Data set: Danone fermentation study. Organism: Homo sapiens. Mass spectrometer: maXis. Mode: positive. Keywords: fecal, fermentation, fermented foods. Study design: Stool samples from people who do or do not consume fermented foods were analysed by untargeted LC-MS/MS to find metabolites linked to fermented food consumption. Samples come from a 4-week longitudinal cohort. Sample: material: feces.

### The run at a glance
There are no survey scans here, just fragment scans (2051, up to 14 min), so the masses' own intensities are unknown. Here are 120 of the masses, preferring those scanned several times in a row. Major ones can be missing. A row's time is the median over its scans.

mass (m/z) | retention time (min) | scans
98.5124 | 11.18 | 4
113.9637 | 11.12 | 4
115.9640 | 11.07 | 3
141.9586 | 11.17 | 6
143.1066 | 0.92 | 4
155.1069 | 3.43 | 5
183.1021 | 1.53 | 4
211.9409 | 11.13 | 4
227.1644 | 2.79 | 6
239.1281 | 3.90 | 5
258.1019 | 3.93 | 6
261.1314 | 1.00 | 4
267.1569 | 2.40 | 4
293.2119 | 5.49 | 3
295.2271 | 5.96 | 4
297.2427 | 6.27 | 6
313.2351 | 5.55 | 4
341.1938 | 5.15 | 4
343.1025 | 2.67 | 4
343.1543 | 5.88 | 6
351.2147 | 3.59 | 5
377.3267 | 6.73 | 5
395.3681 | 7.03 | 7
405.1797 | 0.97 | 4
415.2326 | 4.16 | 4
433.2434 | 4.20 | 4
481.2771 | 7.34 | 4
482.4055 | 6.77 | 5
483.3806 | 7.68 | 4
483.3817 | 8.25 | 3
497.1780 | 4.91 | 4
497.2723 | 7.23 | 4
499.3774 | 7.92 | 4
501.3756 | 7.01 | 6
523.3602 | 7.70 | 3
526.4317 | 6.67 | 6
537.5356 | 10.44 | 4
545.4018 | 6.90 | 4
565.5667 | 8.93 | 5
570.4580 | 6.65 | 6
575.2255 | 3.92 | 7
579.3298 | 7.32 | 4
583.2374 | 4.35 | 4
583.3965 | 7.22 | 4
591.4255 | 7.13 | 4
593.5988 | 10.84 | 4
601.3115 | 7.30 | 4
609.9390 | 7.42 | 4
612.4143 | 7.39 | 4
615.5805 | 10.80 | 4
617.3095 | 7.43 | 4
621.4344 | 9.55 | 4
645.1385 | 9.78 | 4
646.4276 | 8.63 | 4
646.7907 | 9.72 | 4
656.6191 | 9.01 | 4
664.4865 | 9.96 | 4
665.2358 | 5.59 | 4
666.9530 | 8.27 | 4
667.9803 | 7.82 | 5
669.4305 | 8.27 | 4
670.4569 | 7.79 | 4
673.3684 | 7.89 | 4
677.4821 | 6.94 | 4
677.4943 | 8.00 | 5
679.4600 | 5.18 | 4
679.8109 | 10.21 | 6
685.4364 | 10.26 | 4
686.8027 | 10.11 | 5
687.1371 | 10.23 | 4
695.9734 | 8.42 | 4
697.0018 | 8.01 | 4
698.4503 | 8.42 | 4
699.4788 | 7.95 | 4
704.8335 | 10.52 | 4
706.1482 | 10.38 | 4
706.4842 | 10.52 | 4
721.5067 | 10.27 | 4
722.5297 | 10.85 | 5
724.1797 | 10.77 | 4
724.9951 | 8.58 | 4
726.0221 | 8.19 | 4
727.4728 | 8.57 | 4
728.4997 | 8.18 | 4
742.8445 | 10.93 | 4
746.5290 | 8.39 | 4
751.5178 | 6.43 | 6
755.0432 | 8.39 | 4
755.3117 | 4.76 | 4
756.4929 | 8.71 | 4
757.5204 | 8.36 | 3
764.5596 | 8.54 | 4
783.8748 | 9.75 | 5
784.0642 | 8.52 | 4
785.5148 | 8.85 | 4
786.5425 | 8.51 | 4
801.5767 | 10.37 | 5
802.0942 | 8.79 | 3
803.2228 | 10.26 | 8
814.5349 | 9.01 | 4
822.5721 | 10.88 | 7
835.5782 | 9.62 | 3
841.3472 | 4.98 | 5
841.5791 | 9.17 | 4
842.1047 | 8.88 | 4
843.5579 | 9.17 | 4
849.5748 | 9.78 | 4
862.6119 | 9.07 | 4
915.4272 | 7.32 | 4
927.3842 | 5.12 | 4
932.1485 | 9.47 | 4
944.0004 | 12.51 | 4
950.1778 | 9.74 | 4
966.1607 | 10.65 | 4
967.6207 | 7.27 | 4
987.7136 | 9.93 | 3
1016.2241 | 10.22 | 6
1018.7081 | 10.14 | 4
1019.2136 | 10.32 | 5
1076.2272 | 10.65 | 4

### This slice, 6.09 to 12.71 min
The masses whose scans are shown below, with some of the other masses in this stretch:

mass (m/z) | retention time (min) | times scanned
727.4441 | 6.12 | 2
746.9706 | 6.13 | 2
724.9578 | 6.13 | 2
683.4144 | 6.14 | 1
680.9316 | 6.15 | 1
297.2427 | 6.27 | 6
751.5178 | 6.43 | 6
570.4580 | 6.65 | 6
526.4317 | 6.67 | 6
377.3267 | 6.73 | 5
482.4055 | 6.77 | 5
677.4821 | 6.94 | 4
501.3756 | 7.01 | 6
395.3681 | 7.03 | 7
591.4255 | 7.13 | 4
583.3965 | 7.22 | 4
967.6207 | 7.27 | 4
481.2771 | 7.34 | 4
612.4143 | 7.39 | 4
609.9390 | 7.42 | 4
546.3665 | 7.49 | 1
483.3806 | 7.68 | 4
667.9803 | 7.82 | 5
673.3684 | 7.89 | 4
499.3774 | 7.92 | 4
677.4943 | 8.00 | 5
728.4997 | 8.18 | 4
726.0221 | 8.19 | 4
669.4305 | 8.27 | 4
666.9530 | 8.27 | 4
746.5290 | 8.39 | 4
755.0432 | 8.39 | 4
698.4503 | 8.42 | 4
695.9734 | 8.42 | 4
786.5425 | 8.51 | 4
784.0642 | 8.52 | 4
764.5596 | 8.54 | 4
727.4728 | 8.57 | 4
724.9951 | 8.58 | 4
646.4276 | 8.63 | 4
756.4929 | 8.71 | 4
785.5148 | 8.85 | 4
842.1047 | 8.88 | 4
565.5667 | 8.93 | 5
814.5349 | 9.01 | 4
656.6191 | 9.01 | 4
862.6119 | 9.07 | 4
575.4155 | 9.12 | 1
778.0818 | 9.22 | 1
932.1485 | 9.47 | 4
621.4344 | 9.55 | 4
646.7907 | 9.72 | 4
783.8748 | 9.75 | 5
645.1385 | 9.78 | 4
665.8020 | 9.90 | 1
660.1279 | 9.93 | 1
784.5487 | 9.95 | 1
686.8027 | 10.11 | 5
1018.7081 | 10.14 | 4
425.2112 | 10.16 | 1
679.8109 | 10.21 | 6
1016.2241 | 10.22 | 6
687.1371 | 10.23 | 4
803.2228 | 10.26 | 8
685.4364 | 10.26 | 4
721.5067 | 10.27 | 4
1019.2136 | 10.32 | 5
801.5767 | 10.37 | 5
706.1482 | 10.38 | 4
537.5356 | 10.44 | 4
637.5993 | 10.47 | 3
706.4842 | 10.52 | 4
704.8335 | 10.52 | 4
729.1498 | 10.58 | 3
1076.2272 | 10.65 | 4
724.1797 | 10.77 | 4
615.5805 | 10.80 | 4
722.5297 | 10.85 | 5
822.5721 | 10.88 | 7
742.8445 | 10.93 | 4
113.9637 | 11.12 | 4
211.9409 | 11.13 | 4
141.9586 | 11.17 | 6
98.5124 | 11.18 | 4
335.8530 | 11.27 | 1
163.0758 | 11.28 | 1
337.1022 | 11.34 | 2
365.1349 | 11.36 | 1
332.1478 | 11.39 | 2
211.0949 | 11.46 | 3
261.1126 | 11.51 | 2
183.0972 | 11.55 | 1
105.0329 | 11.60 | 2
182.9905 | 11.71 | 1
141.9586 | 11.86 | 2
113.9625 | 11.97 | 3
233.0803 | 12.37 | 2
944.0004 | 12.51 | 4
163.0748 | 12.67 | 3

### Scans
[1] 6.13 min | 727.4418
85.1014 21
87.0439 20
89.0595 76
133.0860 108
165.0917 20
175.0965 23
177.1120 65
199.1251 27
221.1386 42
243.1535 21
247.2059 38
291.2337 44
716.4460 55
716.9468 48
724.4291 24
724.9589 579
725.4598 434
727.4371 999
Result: By mass alone: 133.0860 C6H13O3+, 89.0595 C4H9O2+. Possible markers: 133.0860 (polyethylene glycol unit). No confident formula. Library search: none.

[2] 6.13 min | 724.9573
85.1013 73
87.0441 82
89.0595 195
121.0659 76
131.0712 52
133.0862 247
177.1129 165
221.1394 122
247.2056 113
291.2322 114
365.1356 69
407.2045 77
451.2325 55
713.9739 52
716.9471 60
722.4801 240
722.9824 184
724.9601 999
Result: By mass alone: 133.0862 C6H13O3+, 89.0595 C4H9O2+, 87.0441 C4H7O2+, 85.1013 C6H13+. Possible markers: 133.0862 (polyethylene glycol unit), 89.0595 (polyethylene glycol unit). No confident formula. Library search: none.

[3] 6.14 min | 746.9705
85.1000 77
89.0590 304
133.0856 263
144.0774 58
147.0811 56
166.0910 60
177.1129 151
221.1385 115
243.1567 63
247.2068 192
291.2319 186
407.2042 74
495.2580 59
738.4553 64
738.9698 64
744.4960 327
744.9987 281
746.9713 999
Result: By mass alone: 89.0590 C4H9O2+. Possible markers: 89.0590 (polyethylene glycol unit). No confident formula. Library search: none.

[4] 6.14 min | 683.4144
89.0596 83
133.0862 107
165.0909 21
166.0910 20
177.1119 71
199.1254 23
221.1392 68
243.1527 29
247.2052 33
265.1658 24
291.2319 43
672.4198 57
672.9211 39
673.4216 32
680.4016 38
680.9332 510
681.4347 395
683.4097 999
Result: By mass alone: 133.0862 C6H13O3+, 89.0596 C4H9O2+. Possible markers: 133.0862 (polyethylene glycol unit), 89.0596 (polyethylene glycol unit). No confident formula. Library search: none.

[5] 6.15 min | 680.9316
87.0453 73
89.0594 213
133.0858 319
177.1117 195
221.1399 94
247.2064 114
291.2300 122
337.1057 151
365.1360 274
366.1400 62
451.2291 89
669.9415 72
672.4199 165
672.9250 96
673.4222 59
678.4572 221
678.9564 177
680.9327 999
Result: By mass alone: 89.0594 C4H9O2+. Possible markers: 89.0594 (polyethylene glycol unit). No confident formula. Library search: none.

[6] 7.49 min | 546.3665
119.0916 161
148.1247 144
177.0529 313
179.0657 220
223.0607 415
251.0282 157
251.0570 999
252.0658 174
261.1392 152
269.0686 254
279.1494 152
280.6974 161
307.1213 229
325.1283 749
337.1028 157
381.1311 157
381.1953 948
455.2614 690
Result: No confident formula. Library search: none.

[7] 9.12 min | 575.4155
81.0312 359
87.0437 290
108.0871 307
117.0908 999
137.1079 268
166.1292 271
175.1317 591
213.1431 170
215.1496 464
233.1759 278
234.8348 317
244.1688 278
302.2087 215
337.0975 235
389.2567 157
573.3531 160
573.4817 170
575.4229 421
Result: By mass alone: 137.1079 C8H13N2+, 87.0437 C4H7O2+. No confident formula. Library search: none.

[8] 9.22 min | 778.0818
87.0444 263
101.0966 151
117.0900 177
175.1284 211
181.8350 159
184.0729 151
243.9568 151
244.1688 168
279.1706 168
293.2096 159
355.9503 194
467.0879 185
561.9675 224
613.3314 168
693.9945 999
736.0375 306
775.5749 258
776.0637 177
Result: By mass alone: 101.0966 C6H13O+, 87.0444 C4H7O2+. No confident formula. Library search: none.

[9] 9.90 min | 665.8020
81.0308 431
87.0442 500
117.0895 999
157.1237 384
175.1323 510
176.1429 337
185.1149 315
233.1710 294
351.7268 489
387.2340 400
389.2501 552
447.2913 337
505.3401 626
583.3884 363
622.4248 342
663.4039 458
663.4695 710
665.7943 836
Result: Reads as inorganic or metal-containing ion. A better scan would help confirm this. Confidence 0.78.

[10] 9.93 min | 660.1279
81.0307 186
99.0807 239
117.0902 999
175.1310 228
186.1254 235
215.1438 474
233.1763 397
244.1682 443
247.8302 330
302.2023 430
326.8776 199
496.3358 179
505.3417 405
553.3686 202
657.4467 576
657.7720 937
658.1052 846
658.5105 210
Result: By mass alone: 99.0807 C6H11O+. No confident formula. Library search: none.

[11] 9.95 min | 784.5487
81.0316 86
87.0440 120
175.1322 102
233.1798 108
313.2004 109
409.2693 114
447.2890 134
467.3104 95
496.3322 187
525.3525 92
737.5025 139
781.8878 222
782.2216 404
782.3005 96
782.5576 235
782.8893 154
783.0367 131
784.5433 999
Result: Best ion formula, uncertain: C43H79NO9P+.

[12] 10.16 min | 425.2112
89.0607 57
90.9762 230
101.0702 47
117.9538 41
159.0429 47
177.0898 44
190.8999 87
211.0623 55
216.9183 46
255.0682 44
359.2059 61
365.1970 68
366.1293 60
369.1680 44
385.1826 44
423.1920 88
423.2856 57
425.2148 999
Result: By mass alone: 101.0702 C4H9N2O+. No confident formula. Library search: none.

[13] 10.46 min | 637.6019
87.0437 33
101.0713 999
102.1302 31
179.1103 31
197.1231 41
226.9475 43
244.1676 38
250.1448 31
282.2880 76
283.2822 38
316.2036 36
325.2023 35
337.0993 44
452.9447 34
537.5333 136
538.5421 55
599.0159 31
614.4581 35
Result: Reads as inorganic or metal-containing ion. A better scan would help confirm this. Confidence 0.76.

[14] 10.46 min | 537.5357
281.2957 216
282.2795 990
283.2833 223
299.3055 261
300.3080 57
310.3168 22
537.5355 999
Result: [M+H]+ of C34H68N2O2; a weak lead is N-[2-(hexadecanoylamino)ethyl]hexadecanamide, CCCCCCCCCCCCCCCC(=O)NCCNC(=O)CCCCCCCCCCCCCCC or something close to it. Confidence 0.68. Likely class: Fatty Acyls.
Annotated peaks:
537.5355 = C34H69N2O2+ precursor
299.3055 = C18H39N2O+
282.2795 = C18H36NO+
281.2957 = C18H37N2+

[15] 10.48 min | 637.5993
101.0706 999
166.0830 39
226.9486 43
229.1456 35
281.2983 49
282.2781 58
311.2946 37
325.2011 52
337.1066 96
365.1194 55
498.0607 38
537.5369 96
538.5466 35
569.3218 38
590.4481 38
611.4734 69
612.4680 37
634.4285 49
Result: Reads as inorganic or metal-containing ion. A better scan would help confirm this. Confidence 0.78.

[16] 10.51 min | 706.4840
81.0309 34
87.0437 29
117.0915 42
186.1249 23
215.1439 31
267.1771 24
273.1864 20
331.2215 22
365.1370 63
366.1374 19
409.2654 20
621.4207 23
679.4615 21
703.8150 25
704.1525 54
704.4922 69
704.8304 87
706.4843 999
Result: By mass alone: 117.0915 C6H13O2+, 87.0437 C4H7O2+. No confident formula. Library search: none.

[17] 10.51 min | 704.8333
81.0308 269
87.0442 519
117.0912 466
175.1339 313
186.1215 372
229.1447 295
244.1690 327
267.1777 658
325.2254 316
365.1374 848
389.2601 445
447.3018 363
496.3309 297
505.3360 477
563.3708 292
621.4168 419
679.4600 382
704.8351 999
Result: By mass alone: 117.0912 C6H13O2+, 87.0442 C4H7O2+. No confident formula. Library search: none.

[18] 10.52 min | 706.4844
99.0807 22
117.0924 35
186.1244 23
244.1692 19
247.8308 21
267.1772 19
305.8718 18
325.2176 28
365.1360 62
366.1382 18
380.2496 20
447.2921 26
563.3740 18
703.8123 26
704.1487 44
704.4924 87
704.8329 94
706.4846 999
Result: By mass alone: 99.0807 C6H11O+. No confident formula. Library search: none.

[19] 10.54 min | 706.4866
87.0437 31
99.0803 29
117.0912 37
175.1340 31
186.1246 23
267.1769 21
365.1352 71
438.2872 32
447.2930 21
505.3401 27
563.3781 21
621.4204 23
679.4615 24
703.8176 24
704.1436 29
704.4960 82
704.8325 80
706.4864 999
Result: By mass alone: 117.0912 C6H13O2+, 87.0437 C4H7O2+. No confident formula. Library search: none.

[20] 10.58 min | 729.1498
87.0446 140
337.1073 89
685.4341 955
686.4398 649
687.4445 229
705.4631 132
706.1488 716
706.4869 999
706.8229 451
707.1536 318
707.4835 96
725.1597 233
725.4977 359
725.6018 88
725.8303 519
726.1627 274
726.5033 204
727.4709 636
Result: By mass alone: 87.0446 C4H7O2+. No confident formula. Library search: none.

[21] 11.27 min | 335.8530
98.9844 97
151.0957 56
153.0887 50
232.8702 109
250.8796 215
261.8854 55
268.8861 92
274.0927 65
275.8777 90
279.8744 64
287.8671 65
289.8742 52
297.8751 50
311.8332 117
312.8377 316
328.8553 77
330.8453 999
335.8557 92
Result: Reads as inorganic or metal-containing ion. Confidence 0.65.

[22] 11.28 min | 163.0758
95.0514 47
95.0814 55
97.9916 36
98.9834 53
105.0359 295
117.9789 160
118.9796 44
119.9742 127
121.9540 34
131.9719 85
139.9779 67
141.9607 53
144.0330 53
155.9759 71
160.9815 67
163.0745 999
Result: Ion formula C10H11O2+; adduct and structure open. A better scan would help confirm this.

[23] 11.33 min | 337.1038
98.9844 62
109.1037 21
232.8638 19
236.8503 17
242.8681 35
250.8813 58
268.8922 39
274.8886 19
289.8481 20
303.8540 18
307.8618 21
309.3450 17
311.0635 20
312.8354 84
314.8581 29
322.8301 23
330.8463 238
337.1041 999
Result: Best ion formula, uncertain: C18H18NaO5+. Another ion of the same compound would help confirm this.

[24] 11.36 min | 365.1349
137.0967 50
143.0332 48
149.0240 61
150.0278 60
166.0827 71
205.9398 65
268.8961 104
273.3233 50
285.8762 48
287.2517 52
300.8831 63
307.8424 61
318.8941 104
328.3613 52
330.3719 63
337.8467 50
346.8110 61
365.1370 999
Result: Ion formula C20H22NaO5+; adduct and structure open. Another ion of the same compound would help confirm this.

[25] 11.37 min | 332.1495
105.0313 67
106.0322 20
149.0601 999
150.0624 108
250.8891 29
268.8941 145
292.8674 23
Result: [M+NH4]+ of C18H18O5, probably Diethylene glycol dibenzoate, O=C(OCCOCCOC(=O)c1ccccc1)c1ccccc1. A better scan would help confirm this. Confidence 0.73.
Possible structures for C18H18O5 [M+NH4]+ (probability):
Diethylene glycol dibenzoate, O=C(OCCOCCOC(=O)c1ccccc1)c1ccccc1 73%
not listed 27%
Annotated peaks:
149.0601 = C9H9O2+ (*CCOC(=O)c1ccccc1)

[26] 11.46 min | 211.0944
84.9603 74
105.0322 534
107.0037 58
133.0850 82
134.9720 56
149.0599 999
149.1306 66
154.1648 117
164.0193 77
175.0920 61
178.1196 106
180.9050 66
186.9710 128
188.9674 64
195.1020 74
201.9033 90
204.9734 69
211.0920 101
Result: Best ion formula, uncertain: C9H16NaO4+. A better scan would help confirm this.

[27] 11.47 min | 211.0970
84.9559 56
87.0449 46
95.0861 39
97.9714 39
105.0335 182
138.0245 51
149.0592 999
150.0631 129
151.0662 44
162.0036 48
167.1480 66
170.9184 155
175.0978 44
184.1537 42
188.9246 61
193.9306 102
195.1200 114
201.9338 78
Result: C11H15O4+; most likely C11H14O4 as [M+H]+. No structure assigned. Confidence 0.80.
Possible structures for C11H14O4 [M+H]+ (probability):
2-(2-Hydroxyethoxy)ethyl benzoate, O=C(OCCOCCO)c1ccccc1 14%
not listed 86%
Annotated peaks:
149.0592 = C9H9O2+ (C2H6O2 lost)
105.0335 = C7H5O+ (C4H10O3 lost)
87.0449 = C4H7O2+ (C7H8O2 lost)

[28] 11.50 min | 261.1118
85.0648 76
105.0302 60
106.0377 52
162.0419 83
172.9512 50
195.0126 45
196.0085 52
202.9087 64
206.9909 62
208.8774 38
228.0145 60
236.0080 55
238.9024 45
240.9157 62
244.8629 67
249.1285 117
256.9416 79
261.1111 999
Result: Best ion formula, uncertain: C15H17O4+. A better scan would help confirm this.

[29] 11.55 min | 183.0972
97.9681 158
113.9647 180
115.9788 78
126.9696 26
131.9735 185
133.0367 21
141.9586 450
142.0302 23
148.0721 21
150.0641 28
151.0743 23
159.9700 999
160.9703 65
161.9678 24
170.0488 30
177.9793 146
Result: Reads as inorganic or metal-containing ion. Confidence 0.80.

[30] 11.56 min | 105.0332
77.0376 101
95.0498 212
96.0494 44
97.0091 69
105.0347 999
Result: Best ion formula, uncertain: C7H5O+.

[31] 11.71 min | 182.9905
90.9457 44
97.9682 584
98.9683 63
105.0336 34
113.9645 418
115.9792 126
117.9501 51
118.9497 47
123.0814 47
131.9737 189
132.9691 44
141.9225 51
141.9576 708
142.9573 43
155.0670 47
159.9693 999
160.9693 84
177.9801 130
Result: Reads as inorganic or metal-containing ion. Confidence 0.80.

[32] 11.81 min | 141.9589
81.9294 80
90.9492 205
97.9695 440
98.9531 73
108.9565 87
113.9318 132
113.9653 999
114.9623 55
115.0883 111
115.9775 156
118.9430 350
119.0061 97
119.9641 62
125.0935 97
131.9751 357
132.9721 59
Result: Reads as inorganic or metal-containing ion. Confidence 0.80.

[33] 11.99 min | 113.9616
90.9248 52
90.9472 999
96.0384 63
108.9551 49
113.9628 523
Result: Reads as inorganic or metal-containing ion. Confidence 0.80.

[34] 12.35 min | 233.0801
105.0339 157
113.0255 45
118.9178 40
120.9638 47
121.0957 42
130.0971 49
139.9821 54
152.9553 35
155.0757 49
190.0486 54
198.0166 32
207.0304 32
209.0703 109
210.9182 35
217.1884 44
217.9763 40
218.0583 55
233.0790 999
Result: Best ion formula, uncertain: C13H13O4+. A better scan would help confirm this.

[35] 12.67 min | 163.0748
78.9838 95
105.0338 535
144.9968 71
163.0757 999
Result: C10H11O2+; most likely C10H10O2 as [M+H]+. No structure assigned. Confidence 0.89.
Possible structures for C10H10O2 [M+H]+ (probability):
1-hexa-1,3,5-triynoxybutan-2-ol, C#CC#CC#COCC(O)CC 27%
Allyl benzoate, C=CCOC(=O)c1ccccc1 8%
Benzoylacetone, CC(=O)CC(=O)c1ccccc1 7%
not listed 58%
Annotated peaks:
163.0757 = C10H11O2+ precursor
105.0338 = C7H5O+ (C3H6O lost)

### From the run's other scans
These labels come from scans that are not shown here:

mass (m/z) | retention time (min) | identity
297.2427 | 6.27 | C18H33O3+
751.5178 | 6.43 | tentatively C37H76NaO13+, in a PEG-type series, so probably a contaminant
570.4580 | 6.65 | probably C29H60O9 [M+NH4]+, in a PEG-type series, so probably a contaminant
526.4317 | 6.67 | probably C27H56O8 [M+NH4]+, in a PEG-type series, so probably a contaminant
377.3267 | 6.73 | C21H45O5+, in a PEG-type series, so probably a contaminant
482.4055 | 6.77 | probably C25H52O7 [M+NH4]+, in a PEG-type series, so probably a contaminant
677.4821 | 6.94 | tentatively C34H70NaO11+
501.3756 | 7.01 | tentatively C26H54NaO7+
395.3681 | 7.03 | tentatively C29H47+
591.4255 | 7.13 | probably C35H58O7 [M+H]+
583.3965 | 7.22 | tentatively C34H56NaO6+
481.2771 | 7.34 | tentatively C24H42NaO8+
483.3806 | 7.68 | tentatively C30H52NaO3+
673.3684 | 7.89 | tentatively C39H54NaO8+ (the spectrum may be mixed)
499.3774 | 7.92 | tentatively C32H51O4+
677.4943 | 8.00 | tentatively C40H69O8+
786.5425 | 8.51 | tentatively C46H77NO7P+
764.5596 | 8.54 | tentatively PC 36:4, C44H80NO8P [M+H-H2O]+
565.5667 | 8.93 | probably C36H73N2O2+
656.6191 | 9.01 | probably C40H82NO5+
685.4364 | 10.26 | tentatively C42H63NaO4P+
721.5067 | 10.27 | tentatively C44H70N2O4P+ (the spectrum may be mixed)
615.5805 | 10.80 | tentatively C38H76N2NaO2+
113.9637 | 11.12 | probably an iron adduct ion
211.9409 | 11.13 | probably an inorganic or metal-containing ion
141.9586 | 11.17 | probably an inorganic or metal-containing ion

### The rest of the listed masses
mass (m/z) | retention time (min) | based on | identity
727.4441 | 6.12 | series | likely a PEG-type polymer or detergent, one of a series 44.026 Da apart in neutral mass
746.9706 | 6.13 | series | likely a PEG-type polymer or detergent, one of a series 44.026 Da apart in neutral mass
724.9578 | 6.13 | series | likely a PEG-type polymer or detergent, one of a series 44.026 Da apart in neutral mass
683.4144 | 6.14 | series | likely a PEG-type polymer or detergent, one of a series 44.026 Da apart in neutral mass
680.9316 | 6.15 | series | likely a PEG-type polymer or detergent, one of a series 44.026 Da apart in neutral mass
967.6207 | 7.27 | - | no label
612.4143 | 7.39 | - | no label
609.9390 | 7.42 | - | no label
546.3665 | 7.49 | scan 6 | no label
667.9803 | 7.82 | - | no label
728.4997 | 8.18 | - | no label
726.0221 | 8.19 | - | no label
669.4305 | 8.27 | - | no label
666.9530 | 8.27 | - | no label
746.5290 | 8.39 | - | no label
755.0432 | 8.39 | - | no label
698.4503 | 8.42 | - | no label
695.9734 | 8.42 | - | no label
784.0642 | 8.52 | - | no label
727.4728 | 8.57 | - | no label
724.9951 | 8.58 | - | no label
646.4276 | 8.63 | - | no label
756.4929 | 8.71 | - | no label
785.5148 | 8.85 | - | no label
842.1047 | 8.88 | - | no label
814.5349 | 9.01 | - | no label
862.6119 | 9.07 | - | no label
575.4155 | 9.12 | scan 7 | no label
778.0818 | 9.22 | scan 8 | no label
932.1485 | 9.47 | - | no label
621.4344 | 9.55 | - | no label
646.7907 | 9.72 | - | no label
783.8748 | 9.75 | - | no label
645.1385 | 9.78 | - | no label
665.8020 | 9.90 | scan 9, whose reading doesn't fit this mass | no label
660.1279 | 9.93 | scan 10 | no label
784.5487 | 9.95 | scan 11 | tentatively C43H79NO9P+
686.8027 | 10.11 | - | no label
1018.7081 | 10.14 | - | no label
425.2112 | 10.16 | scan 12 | no label
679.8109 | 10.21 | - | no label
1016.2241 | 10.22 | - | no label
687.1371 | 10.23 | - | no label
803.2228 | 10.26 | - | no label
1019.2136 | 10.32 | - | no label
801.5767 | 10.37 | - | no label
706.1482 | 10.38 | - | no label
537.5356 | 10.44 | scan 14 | tentatively N-[2-(hexadecanoylamino)ethyl]hexadecanamide or an isomer, C34H68N2O2 [M+H]+, usually a lab contaminant
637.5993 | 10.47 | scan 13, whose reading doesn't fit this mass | no label
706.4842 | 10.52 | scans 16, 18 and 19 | no label
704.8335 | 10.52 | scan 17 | no label
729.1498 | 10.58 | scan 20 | no label
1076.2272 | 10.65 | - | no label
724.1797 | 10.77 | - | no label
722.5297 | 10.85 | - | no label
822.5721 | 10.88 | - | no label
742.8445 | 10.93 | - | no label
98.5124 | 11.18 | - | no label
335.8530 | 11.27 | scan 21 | probably an inorganic or metal-containing ion
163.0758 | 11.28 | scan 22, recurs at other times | probably C10H11O2+ (perhaps background, or a peak's tail)
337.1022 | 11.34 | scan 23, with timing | probably [M+Na]+ of the molecule that gives 332.1478 (likely Diethylene glycol dibenzoate), usually a lab contaminant
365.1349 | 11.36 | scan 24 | probably C20H22NaO5+
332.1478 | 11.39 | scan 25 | likely Diethylene glycol dibenzoate, C18H18O5 [M+NH4]+, usually a lab contaminant
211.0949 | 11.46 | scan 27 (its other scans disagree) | probably C11H14O4 [M+H]+
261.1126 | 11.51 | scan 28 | tentatively C15H17O4+
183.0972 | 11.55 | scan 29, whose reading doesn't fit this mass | no label
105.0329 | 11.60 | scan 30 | tentatively C7H5O+
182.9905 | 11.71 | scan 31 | probably an inorganic or metal-containing ion
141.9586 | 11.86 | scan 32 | probably an inorganic or metal-containing ion
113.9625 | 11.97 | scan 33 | probably an inorganic or metal-containing ion
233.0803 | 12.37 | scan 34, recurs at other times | tentatively C13H13O4+ (perhaps background, or a peak's tail)
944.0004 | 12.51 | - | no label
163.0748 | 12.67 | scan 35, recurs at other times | probably C10H10O2 [M+H]+ (perhaps background, or a peak's tail)

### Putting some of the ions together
- At 11.39 min, 2 masses probably come from one molecule, likely Diethylene glycol dibenzoate (C18H18O5), usually a lab contaminant: 332.1478 [M+NH4]+ and 337.1022 [M+Na]+.